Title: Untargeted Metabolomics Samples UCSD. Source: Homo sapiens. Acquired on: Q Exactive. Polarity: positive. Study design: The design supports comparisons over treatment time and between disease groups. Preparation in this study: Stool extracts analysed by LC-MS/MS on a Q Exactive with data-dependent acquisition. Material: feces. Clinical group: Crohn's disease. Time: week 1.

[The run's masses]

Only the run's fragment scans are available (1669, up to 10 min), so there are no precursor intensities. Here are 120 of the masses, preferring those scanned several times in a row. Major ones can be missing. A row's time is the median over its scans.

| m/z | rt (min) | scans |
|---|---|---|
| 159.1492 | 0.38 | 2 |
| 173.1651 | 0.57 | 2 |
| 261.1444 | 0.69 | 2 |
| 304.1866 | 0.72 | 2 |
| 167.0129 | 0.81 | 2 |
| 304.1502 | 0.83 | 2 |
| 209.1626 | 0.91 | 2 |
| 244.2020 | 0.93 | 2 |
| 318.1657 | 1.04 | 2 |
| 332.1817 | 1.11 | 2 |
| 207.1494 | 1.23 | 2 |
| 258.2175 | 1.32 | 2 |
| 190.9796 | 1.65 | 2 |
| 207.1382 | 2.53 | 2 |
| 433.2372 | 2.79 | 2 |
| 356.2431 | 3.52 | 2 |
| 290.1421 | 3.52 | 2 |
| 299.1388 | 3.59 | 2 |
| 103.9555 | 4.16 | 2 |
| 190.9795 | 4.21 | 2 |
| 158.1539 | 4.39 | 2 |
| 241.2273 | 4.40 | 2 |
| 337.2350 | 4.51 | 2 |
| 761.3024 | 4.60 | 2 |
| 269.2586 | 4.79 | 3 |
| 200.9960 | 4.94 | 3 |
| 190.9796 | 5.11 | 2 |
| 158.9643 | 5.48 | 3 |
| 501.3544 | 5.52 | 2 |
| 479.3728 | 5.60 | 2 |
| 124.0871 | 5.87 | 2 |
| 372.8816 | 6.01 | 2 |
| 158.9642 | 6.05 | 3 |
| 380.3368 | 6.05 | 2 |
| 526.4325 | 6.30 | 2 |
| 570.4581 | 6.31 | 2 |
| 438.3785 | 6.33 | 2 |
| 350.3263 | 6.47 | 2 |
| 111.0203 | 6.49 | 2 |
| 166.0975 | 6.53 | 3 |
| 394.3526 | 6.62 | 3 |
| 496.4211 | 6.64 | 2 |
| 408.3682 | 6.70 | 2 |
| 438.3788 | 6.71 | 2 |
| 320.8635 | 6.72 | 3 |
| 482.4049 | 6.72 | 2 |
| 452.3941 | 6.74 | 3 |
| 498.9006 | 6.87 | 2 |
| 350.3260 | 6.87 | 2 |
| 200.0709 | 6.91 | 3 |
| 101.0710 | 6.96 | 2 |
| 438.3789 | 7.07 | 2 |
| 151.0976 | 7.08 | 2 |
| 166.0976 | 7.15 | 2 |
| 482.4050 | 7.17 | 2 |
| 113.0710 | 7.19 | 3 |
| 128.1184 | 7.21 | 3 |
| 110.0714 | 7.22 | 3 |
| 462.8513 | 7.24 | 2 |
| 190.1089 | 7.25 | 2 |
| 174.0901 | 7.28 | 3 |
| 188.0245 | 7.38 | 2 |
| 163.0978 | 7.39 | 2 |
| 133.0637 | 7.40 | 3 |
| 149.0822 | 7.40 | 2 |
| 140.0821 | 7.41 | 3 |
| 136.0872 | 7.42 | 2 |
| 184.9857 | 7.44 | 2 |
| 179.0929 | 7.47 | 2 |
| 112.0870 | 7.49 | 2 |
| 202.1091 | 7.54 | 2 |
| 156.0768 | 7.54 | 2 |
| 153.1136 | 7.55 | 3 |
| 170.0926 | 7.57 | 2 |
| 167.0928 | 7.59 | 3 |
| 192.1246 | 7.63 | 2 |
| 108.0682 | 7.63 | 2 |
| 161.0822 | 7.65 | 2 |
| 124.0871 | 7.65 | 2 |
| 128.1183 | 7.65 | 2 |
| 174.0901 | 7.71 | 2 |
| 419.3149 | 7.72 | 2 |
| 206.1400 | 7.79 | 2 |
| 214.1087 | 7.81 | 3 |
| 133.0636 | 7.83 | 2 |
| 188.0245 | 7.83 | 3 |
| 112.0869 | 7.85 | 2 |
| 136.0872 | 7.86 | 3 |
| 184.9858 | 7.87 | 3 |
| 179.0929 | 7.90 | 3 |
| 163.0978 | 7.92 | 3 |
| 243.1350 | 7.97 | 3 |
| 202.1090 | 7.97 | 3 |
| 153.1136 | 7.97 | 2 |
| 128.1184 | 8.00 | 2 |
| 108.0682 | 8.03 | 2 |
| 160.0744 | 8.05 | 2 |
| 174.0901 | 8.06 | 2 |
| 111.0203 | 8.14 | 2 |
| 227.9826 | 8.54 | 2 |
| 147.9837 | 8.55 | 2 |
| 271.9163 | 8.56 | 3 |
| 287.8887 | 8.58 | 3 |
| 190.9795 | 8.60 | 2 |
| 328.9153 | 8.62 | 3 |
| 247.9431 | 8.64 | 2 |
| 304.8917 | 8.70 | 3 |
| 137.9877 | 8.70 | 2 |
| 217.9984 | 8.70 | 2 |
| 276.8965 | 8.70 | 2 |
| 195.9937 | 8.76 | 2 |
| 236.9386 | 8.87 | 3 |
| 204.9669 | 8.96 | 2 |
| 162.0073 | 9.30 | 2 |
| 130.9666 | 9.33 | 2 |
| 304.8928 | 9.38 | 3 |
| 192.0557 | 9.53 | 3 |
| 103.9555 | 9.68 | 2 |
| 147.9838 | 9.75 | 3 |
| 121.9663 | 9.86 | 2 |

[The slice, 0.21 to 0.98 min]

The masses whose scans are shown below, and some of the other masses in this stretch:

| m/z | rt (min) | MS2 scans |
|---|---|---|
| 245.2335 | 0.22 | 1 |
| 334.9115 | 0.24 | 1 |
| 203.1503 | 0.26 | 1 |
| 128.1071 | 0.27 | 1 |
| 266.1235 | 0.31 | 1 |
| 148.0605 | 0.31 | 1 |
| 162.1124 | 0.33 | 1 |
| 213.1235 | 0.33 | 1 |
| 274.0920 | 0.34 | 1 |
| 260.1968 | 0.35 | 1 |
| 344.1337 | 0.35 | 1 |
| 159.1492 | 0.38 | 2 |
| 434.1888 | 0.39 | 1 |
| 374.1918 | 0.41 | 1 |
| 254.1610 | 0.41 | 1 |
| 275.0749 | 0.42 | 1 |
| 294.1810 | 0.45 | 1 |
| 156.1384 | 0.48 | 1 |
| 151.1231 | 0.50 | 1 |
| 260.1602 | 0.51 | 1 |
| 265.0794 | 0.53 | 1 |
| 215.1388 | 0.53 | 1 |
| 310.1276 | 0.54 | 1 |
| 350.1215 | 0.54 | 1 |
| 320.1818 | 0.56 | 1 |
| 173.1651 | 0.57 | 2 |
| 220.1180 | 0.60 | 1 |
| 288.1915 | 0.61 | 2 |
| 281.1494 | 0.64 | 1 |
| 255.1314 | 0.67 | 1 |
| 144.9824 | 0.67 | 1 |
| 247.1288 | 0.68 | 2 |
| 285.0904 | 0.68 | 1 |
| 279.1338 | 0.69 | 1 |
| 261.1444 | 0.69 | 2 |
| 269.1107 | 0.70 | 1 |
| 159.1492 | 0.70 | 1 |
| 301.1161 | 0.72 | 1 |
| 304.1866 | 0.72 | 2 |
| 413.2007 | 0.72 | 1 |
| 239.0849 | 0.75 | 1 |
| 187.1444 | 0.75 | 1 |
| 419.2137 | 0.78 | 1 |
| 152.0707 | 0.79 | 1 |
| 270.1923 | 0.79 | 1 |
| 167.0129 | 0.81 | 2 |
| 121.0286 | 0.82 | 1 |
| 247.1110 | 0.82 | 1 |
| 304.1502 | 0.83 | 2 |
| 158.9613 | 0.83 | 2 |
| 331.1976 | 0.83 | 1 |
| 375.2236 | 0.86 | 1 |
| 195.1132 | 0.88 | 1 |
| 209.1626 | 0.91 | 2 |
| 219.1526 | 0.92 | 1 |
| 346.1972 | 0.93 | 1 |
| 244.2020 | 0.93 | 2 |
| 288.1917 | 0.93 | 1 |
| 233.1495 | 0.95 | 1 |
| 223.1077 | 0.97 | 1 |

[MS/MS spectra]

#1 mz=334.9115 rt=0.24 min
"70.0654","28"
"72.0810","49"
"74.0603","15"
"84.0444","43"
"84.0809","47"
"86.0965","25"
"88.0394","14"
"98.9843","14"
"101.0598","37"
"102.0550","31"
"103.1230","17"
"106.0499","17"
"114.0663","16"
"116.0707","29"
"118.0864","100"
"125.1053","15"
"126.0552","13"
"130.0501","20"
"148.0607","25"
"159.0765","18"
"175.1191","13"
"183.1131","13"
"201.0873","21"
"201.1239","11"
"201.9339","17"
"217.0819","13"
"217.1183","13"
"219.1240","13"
Reads as inorganic or metal-containing ion. This scan alone may not settle the call. (p = 0.78)

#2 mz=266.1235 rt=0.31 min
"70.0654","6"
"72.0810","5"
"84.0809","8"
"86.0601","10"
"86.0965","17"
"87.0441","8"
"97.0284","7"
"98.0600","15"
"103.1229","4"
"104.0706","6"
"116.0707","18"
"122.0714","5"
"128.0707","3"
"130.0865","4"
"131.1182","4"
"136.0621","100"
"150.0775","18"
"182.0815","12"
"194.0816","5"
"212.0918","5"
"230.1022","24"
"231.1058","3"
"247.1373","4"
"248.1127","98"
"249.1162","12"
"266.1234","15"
Ion C10H20NO7+, likely [M+H]+ of C10H19NO7; structure open. (p = 0.82).
Candidates for C10H19NO7 [M+H]+, with the chance of each: 1-[(3-carboxypropyl)amino]-1-deoxy-fructofuranose, O=C(O)CCCNCC1(O)OC(CO)C(O)C1O, p=18%; O=C(O)CCCNCC1(O)OCC(O)C(O)C1O, p=7%; O=CC(NCCCC(=O)O)C(O)C(O)C(O)CO (in silico), p=4%; O=C(O)CCCNC1C(O)OC(CO)C(O)C1O, p=4%; none of these, p=67%
Peak formulas, by exact mass: 70.0654 = C4H8N+; 72.0810 = C4H10N+; 84.0809 = C5H10N+; 86.0601 = C4H8NO+; 86.0965 = C5H12N+; 87.0441 = C4H7O2+; 97.0284 = C5H5O2+; 98.0600 = C5H8NO+; 104.0706 = C4H10NO2+; 116.0707 = C5H10NO2+; 130.0865 = C6H12NO2+; 182.0815 = C9H12NO3+; 194.0816 = C10H12NO3+; 212.0918 = C10H14NO4+; 230.1022 = C10H16NO5+; 248.1127 = C10H18NO6+; 266.1234 = precursor

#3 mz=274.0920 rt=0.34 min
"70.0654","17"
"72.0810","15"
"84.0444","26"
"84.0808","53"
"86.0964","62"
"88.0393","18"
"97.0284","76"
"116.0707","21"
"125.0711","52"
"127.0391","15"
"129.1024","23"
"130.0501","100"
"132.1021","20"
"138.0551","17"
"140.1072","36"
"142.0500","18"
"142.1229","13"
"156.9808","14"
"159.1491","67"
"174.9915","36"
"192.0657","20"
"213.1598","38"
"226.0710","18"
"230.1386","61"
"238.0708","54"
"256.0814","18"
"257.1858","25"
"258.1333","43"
Ion formula probably C11H16NO7+. (p = 0.74).
Peak formulas, by exact mass: 70.0654 = C4H8N+; 72.0810 = C4H10N+; 84.0444 = C4H6NO+; 84.0808 = C5H10N+; 86.0964 = C5H12N+; 88.0393 = C3H6NO2+; 97.0284 = C5H5O2+; 116.0707 = C5H10NO2+; 127.0391 = C6H7O3+; 130.0501 = C5H8NO3+; 138.0551 = C7H8NO2+; 140.1072 = C8H14NO+; 142.0500 = C6H8NO3+; 142.1229 = C8H16NO+; 192.0657 = C10H10NO3+; 226.0710 = C10H12NO5+; 238.0708 = C11H12NO5+; 256.0814 = C11H14NO6+

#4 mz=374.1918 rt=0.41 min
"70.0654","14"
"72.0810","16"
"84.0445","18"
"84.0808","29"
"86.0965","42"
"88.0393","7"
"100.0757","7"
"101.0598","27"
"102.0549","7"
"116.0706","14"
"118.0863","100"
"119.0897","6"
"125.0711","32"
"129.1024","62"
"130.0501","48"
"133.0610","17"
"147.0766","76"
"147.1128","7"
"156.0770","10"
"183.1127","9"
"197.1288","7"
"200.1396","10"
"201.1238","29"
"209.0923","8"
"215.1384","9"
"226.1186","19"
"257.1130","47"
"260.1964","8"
Ion formula probably C16H28N3O7+. (p = 0.73).
Peak formulas, by exact mass: 70.0654 = C4H8N+; 72.0810 = C4H10N+; 84.0445 = C4H6NO+; 84.0808 = C5H10N+; 86.0965 = C5H12N+; 88.0393 = C3H6NO2+; 100.0757 = C5H10NO+; 101.0598 = C5H9O2+; 102.0549 = C4H8NO2+; 116.0706 = C5H10NO2+; 118.0863 = C5H12NO2+; 125.0711 = C6H9N2O+; 129.1024 = C6H13N2O+; 130.0501 = C5H8NO3+; 133.0610 = C4H9N2O3+; 147.0766 = C5H11N2O3+; 147.1128 = C6H15N2O2+; 156.0770 = C6H10N3O2+; 183.1127 = C9H15N2O2+; 197.1288 = C10H17N2O2+; 200.1396 = C9H18N3O2+; 201.1238 = C9H17N2O3+; 209.0923 = C10H13N2O3+; 215.1384 = C10H19N2O3+; 226.1186 = C10H16N3O3+; 257.1130 = C11H17N2O5+; 260.1964 = C12H26N3O3+

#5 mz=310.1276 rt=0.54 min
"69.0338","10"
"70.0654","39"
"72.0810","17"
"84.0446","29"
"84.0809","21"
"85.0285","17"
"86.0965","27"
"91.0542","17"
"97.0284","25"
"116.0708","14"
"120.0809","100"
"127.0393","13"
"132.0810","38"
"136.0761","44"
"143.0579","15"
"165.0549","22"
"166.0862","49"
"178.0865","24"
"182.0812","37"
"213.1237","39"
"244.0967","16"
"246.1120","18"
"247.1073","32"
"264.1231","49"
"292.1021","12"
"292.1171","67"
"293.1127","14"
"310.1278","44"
Ion formula probably C15H20NO6+. (p = 0.80).
Peak formulas, by exact mass: 69.0338 = C4H5O+; 70.0654 = C4H8N+; 72.0810 = C4H10N+; 84.0446 = C4H6NO+; 84.0809 = C5H10N+; 85.0285 = C4H5O2+; 86.0965 = C5H12N+; 91.0542 = C7H7+; 97.0284 = C5H5O2+; 116.0708 = C5H10NO2+; 120.0809 = C8H10N+; 127.0393 = C6H7O3+; 132.0810 = C9H10N+; 136.0761 = C8H10NO+; 165.0549 = C9H9O3+; 166.0862 = C9H12NO2+; 178.0865 = C10H12NO2+; 182.0812 = C9H12NO3+; 244.0967 = C14H14NO3+; 246.1120 = C14H16NO3+; 264.1231 = C14H18NO4+; 292.1171 = C15H18NO5+; 310.1278 = precursor

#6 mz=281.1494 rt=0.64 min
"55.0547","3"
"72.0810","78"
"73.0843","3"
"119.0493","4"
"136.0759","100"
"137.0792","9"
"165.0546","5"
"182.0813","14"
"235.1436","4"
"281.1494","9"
Tentatively Val-Tyr, CC(C)C(N)C(=O)NC(Cc1ccc(O)cc1)C(=O)O or a related isomer (C14H20N2O4, [M+H]+). (p = 0.69). Class: Carboxylic acids and derivatives.
Candidates for C14H20N2O4 [M+H]+, with the chance of each: Val-Tyr, CC(C)C(N)C(=O)NC(Cc1ccc(O)cc1)C(=O)O, p=22%; Tyrosyl-Valine, CC(C)C(NC(=O)C(N)Cc1ccc(O)cc1)C(=O)O, p=5%; none of these, p=73%
Peak formulas, by exact mass: 72.0810 = C4H10N+; 136.0759 = C8H10NO+; 165.0546 = C9H9O3+; 182.0813 = C9H12NO3+; 281.1494 = precursor

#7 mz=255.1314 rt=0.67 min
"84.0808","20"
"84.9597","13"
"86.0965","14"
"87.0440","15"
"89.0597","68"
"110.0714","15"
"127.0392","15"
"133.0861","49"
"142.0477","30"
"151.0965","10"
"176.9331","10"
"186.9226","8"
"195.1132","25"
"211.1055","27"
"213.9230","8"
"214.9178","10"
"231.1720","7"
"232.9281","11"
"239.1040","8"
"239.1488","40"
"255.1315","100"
Tentatively Thr-Ile, CCC(C)C(NC(=O)C(N)C(C)O)C(=O)O or a related isomer (C10H20N2O4, [M+Na]+). (p = 0.52). Class: Carboxylic acids and derivatives.
Peak formulas, by exact mass: 84.0808 = C5H10N+; 86.0965 = C5H12N+; 87.0440 = C4H7O2+; 89.0597 = C4H9O2+; 127.0392 = C6H7O3+; 133.0861 = C6H13O3+; 142.0477 = C4H9NNaO3+; 151.0965 = C6H15O4+; 195.1132 = C10H15N2O2+; 211.1055 = C8H16N2NaO3+; 255.1315 = precursor

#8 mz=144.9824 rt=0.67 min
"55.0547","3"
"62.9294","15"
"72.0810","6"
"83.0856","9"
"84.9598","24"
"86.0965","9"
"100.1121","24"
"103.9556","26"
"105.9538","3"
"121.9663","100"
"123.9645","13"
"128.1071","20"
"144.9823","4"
Reads as inorganic or metal-containing ion. (p = 0.80)

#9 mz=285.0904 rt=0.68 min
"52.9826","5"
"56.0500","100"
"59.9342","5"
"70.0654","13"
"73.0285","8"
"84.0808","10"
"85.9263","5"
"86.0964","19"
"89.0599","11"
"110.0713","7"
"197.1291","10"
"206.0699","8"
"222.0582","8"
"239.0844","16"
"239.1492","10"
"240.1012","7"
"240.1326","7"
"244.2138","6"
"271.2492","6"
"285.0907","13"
Ion formula probably C12H17N2O4S+. (p = 0.74).
Peak formulas, by exact mass: 56.0500 = C3H6N+; 70.0654 = C4H8N+; 73.0285 = C3H5O2+; 84.0808 = C5H10N+; 86.0964 = C5H12N+; 89.0599 = C4H9O2+; 197.1291 = C10H17N2O2+; 222.0582 = C11H12NO2S+; 239.0844 = C11H15N2O2S+; 285.0907 = precursor

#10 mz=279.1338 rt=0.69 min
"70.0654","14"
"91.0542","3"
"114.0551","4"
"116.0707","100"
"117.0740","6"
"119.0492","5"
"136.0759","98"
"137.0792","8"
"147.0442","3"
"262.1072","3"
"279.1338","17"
tyrosyl-proline, C14H18N2O4, [M+H]+, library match (level 2). SMILES NC(Cc1ccc(O)cc1)C(=O)N1CCCC1C(=O)O. Belongs to Carboxylic acids and derivatives.
Peak formulas, by exact mass: 70.0654 = C4H8N+ pyrrolinium (proline/pyrrolidine immonium); 91.0542 = C7H7+ benzyl/tropylium; 114.0551 = C5H8NO2+ (piece *N1CCCC1C(=O)O); 116.0707 = C5H10NO2+ (piece *N1CCCC1C(=O)O); 119.0492 = C8H7O+; 136.0759 = C8H10NO+ tyrosine immonium; 147.0442 = C9H7O2+; 262.1072 = C14H16NO4+; 279.1338 = precursor

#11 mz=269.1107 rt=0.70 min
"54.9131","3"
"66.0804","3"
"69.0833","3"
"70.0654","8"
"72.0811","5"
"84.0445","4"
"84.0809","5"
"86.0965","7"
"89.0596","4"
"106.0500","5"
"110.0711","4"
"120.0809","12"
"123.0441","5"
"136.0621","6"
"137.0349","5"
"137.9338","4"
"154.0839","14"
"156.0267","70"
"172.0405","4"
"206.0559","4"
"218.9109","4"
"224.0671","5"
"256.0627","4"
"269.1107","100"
Ion C10H18N2NaO5+, likely [M+Na]+ of C10H18N2O5; structure open. This scan alone may not settle the call. (p = 0.92).
Candidates for C10H18N2O5 [M+Na]+, with the chance of each: aspartylleucine, CC(C)CC(NC(=O)C(N)CC(=O)O)C(=O)O, p=7%; Ile-Asp, CCC(C)C(N)C(=O)NC(CC(=O)O)C(=O)O, p=3%; none of these, p=90%
Peak formulas, by exact mass: 70.0654 = C4H8N+; 72.0811 = C4H10N+; 84.0445 = C4H6NO+; 84.0809 = C5H10N+; 86.0965 = C5H12N+; 89.0596 = C4H9O2+; 106.0500 = C3H8NO3+; 120.0809 = C8H10N+; 123.0441 = C7H7O2+; 137.0349 = C6H5N2O2+; 154.0839 = C6H13NNaO2+; 156.0267 = C4H7NNaO4+; 269.1107 = precursor

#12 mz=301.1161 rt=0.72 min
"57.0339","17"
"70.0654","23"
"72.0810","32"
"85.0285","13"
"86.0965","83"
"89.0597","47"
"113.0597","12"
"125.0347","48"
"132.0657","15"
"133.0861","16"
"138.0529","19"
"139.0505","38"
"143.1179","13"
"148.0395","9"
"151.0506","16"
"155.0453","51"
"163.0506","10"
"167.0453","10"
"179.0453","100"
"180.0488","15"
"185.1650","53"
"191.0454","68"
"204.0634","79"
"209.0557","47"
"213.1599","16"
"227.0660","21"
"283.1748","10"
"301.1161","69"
Appears at about the same time as scan 10, and the two masses fit one molecule, C14H18N2O4, as [M+H]+ there and [M+Na]+ here. That would make the ion C14H18N2NaO4+.
Candidates for C14H18N2O4 [M+Na]+, with the chance of each: prolyltyrosine, O=C(O)C(Cc1ccc(O)cc1)NC(=O)C1CCCN1, p=13%; tyrosyl-proline, NC(Cc1ccc(O)cc1)C(=O)N1CCCC1C(=O)O, p=8%; none of these, p=79%
Peak formulas, by exact mass: 57.0339 = C3H5O+; 70.0654 = C4H8N+; 72.0810 = C4H10N+; 85.0285 = C4H5O2+; 86.0965 = C5H12N+; 113.0597 = C6H9O2+; 125.0347 = C5H5N2O2+; 132.0657 = C5H10NO3+; 138.0529 = C5H9NNaO2+; 139.0505 = C6H7N2O2+; 143.1179 = C7H15N2O+; 148.0395 = C8H6NO2+; 151.0506 = C7H7N2O2+; 155.0453 = C6H7N2O3+; 163.0506 = C8H7N2O2+; 167.0453 = C7H7N2O3+; 179.0453 = C8H7N2O3+; 191.0454 = C9H7N2O3+; 204.0634 = C9H11NNaO3+; 209.0557 = C9H9N2O4+; 301.1161 = precursor

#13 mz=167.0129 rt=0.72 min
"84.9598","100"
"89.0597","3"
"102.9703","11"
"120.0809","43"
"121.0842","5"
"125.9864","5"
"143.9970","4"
Reads as calcium adduct ion (CaC5H7N2O2+). (p = 0.86)

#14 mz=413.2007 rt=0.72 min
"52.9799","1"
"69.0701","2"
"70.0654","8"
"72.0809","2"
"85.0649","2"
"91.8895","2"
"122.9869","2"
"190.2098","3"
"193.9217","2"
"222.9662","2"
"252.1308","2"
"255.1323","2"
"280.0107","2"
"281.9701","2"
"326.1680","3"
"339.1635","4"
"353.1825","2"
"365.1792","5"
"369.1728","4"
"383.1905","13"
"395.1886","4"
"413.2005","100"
Ion formula probably C16H30N4NaO7+. (p = 0.82).
Peak formulas, by exact mass: 69.0701 = C5H9+; 70.0654 = C4H8N+; 72.0809 = C4H10N+; 85.0649 = C5H9O+; 255.1323 = C10H20N2NaO4+; 326.1680 = C13H25N3NaO5+; 339.1635 = C13H24N4NaO5+; 353.1825 = C16H25N4O5+; 365.1792 = C15H26N4NaO5+; 383.1905 = C15H28N4NaO6+; 413.2005 = precursor

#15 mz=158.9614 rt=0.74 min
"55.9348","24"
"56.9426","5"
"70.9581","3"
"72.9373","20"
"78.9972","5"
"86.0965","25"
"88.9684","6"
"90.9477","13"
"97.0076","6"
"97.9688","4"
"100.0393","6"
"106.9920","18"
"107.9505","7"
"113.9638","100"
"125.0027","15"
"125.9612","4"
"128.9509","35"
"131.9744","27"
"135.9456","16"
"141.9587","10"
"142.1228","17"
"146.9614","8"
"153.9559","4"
Reads as salt cluster ion. (p = 0.80)

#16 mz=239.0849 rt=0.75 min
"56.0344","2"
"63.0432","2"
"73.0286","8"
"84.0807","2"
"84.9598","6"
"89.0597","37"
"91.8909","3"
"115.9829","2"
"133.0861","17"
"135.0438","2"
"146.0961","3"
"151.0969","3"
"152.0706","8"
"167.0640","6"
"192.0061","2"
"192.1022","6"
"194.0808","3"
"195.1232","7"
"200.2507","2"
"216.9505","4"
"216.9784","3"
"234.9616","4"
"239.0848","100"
Low-mass fragments fit 152.0706 C8H10NO2+, 146.0961 C10H12N+, 84.0807 C5H10N+, 73.0286 C3H5O2+.

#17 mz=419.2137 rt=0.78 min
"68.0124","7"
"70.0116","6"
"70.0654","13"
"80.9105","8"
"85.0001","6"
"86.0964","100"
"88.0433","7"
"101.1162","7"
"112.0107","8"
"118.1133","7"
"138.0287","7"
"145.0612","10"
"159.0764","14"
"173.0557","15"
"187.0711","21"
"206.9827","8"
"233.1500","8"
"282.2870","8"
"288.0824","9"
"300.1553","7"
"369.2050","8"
Ion formula probably C17H31N4O8+. (p = 0.55).
Peak formulas, by exact mass: 68.0124 = C3H2NO+; 70.0654 = C4H8N+; 86.0964 = C5H12N+; 145.0612 = C5H9N2O3+; 159.0764 = C6H11N2O3+; 173.0557 = C6H9N2O4+; 187.0711 = C7H11N2O4+; 233.1500 = C10H21N2O4+; 288.0824 = C10H14N3O7+; 300.1553 = C13H22N3O5+

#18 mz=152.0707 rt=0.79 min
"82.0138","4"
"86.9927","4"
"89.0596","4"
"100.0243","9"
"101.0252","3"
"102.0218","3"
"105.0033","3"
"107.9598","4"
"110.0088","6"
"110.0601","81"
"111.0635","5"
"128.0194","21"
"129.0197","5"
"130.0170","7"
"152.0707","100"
[M+H]+ of C8H9NO2, probably Acetaminophen, CC(=O)Nc1ccc(O)cc1. (p = 0.79). Class: Phenols.
Candidates for C8H9NO2 [M+H]+, with the chance of each: Acetaminophen, CC(=O)Nc1ccc(O)cc1, p=79%; none of these, p=21%
Peak formulas, by exact mass: 110.0601 = C6H8NO+; 152.0707 = precursor

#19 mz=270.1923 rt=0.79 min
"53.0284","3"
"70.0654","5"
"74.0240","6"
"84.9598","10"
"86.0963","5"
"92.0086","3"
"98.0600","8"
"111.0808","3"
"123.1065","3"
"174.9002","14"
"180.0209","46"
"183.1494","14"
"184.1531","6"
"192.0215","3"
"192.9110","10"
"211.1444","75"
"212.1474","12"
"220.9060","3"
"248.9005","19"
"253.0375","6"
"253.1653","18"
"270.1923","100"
Ion C12H24N5O2+, likely [M+H]+ of C12H23N5O2; structure open. (p = 0.72).
Candidates for C12H23N5O2 [M+H]+, with the chance of each: cyclo(L-Leu-Arg), CC(C)CC1NC(=O)C(CCCNC(=N)N)NC1=O, p=33%; CCC(C)C1NC(=O)C(CCCNC(=N)N)NC1=O (in silico), p=5%; none of these, p=62%
Peak formulas, by exact mass: 70.0654 = C4H8N+; 74.0240 = C2H4NO2+; 86.0963 = C5H12N+; 98.0600 = C5H8NO+; 111.0808 = C7H11O+; 183.1494 = C10H19N2O+; 211.1444 = C11H19N2O2+; 253.1653 = C12H21N4O2+; 270.1923 = precursor

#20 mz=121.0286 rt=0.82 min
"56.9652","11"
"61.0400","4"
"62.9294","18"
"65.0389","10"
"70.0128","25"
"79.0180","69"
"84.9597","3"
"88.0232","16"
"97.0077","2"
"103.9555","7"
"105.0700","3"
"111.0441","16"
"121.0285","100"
Ion formula probably C7H5O2+.

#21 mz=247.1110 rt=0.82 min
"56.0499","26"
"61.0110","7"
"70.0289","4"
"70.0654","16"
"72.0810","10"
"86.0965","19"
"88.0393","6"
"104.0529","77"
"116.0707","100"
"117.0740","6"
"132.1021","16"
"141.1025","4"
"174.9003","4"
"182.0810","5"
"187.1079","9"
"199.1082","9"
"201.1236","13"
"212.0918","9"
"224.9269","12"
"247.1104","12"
[M+H]+ of C10H18N2O3S; probably Methionylproline, CSCCC(N)C(=O)N1CCCC1C(=O)O or a near isomer. (p = 0.74). Class: Carboxylic acids and derivatives.
Peak formulas, by exact mass: 56.0499 = C3H6N+; 61.0110 = C2H5S+; 70.0654 = C4H8N+; 72.0810 = C4H10N+; 86.0965 = C5H12N+; 88.0393 = C3H6NO2+; 104.0529 = C4H10NS+; 116.0707 = C5H10NO2+; 132.1021 = C6H14NO2+; 182.0810 = C9H12NO3+; 187.1079 = C8H15N2O3+; 199.1082 = C9H15N2O3+; 201.1236 = C9H17N2O3+; 247.1104 = precursor

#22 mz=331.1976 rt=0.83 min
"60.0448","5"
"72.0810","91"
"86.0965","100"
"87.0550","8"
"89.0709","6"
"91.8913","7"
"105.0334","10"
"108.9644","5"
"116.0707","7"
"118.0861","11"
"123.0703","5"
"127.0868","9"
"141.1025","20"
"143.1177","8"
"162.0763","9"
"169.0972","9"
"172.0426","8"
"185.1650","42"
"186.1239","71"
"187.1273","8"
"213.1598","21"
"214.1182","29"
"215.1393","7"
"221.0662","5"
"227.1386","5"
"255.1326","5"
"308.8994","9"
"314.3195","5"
Tentatively Asn-Val-Val, CC(C)C(NC(=O)C(NC(=O)C(N)CC(N)=O)C(C)C)C(=O)O or a related isomer (C14H26N4O5, [M+H]+). (p = 0.52). Class: Polypeptides.
Candidates for C14H26N4O5 [M+H]+, with the chance of each: Asn-Val-Val, CC(C)C(NC(=O)C(NC(=O)C(N)CC(N)=O)C(C)C)C(=O)O, p=37%; none of these, p=63%
Peak formulas, by exact mass: 60.0448 = C2H6NO+; 72.0810 = C4H10N+; 86.0965 = C5H12N+; 87.0550 = C3H7N2O+; 89.0709 = C3H9N2O+; 105.0334 = C7H5O+; 116.0707 = C5H10NO2+; 118.0861 = C5H12NO2+; 127.0868 = C6H11N2O+; 141.1025 = C7H13N2O+; 143.1177 = C7H15N2O+; 162.0763 = C6H12NO4+; 169.0972 = C8H13N2O2+; 185.1650 = C10H21N2O+; 186.1239 = C8H16N3O2+; 213.1598 = C11H21N2O2+; 214.1182 = C9H16N3O3+; 215.1393 = C10H19N2O3+; 227.1386 = C11H19N2O3+

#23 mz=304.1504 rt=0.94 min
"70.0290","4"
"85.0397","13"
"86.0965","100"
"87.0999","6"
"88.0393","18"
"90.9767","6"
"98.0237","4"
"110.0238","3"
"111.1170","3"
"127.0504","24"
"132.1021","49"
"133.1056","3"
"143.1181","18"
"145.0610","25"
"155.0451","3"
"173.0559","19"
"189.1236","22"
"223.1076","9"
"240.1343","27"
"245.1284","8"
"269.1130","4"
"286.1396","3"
Ion C12H22N3O6+, likely [M+H]+ of C12H21N3O6; structure open. (p = 0.98). Class: Polypeptides.
Candidates for C12H21N3O6 [M+H]+, with the chance of each: Asp-Gly-Leu, CC(C)CC(NC(=O)CNC(=O)C(N)CC(=O)O)C(=O)O, p=16%; Asp-Gly-Ile, CCC(C)C(NC(=O)CNC(=O)C(N)CC(=O)O)C(=O)O, p=9%; none of these, p=75%
Peak formulas, by exact mass: 85.0397 = C3H5N2O+; 86.0965 = C5H12N+; 88.0393 = C3H6NO2+; 98.0237 = C4H4NO2+; 127.0504 = C5H7N2O2+; 132.1021 = C6H14NO2+; 143.1181 = C7H15N2O+; 145.0610 = C5H9N2O3+; 173.0559 = C6H9N2O4+; 189.1236 = C8H17N2O3+; 223.1076 = C11H15N2O3+; 240.1343 = C11H18N3O3+; 269.1130 = C12H17N2O5+

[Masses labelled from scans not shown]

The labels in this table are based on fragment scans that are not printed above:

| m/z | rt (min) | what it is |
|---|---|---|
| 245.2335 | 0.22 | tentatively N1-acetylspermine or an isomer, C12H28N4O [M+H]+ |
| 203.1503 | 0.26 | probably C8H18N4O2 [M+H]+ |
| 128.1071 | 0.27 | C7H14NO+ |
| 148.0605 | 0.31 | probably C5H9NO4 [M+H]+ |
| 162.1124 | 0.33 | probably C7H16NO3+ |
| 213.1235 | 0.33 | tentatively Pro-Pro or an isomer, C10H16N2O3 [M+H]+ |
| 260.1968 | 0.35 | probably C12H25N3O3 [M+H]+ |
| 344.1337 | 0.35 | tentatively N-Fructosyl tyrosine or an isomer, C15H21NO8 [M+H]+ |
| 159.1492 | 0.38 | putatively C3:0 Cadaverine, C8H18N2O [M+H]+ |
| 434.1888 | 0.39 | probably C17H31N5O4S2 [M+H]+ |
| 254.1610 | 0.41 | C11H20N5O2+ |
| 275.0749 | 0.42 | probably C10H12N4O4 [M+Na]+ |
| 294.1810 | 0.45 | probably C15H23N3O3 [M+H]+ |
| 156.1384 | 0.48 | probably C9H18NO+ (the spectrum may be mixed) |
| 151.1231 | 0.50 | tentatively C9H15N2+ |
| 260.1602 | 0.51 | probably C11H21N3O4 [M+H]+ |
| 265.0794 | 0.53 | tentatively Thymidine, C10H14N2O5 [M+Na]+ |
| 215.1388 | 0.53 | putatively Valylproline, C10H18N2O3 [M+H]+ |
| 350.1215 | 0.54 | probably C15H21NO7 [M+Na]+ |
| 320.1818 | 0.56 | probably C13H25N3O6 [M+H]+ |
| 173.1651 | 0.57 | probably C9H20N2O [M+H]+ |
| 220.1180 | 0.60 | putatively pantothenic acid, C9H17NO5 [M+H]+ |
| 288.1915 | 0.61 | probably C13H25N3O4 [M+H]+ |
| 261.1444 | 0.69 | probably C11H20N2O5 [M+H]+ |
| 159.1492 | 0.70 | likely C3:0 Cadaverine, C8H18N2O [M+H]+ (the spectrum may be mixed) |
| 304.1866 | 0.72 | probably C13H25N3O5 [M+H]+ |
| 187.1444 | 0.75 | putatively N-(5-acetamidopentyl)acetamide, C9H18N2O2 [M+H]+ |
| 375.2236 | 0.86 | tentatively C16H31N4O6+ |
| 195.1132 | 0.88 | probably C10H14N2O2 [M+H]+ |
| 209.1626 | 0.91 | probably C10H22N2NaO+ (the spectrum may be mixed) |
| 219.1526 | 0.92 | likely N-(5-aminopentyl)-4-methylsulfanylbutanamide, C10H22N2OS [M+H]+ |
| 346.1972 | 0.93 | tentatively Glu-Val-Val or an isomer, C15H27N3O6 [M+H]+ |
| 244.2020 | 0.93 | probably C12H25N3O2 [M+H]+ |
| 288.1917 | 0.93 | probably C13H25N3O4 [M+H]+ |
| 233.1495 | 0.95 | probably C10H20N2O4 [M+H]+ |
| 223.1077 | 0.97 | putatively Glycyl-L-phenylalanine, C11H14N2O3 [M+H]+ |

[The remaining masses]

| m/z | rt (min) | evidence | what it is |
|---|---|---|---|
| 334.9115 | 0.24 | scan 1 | probably an inorganic or metal-containing ion |
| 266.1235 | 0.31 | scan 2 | probably C10H19NO7 [M+H]+ |
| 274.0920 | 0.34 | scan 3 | tentatively C11H16NO7+ |
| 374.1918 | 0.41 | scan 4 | tentatively C16H28N3O7+ |
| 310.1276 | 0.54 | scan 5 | tentatively C15H20NO6+ |
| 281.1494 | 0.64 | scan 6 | tentatively Val-Tyr or an isomer, C14H20N2O4 [M+H]+ |
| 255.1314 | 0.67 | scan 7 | tentatively Thr-Ile or an isomer, C10H20N2O4 [M+Na]+ |
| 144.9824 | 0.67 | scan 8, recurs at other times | probably an inorganic or metal-containing ion (perhaps background, or a peak's tail) |
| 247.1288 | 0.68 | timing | probably [M+H]+ of the molecule that gives 269.1107 (C10H18N2O5) |
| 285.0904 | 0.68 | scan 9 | tentatively C12H17N2O4S+ |
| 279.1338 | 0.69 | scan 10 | putatively tyrosyl-proline, C14H18N2O4 [M+H]+ |
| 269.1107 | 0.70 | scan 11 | probably C10H18N2O5 [M+Na]+ |
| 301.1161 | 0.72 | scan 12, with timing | probably [M+Na]+ of the molecule that gives 279.1338 (putatively tyrosyl-proline) |
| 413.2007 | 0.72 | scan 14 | tentatively C16H30N4NaO7+ |
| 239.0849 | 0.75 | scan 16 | unlabelled |
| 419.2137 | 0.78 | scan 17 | tentatively C17H31N4O8+ |
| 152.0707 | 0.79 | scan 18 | likely Acetaminophen, C8H9NO2 [M+H]+ |
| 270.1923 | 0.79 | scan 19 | probably C12H23N5O2 [M+H]+ |
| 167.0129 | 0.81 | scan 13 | probably a calcium adduct ion |
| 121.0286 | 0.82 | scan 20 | tentatively C7H5O2+ |
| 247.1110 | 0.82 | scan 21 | likely Methionylproline or an isomer, C10H18N2O3S [M+H]+ |
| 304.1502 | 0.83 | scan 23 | probably C12H21N3O6 [M+H]+ |
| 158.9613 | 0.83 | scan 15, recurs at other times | probably a salt cluster ion (perhaps background, or a peak's tail) |
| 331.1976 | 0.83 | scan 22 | tentatively Asn-Val-Val or an isomer, C14H26N4O5 [M+H]+ |

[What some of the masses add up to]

- At 0.69 min, 2 masses probably come from one molecule, putatively tyrosyl-proline (C14H18N2O4): 279.1338 [M+H]+ and 301.1161 [M+Na]+.
- At 0.70 min, 2 masses probably come from one molecule, C10H18N2O5: 269.1107 [M+Na]+ and 247.1288 [M+H]+.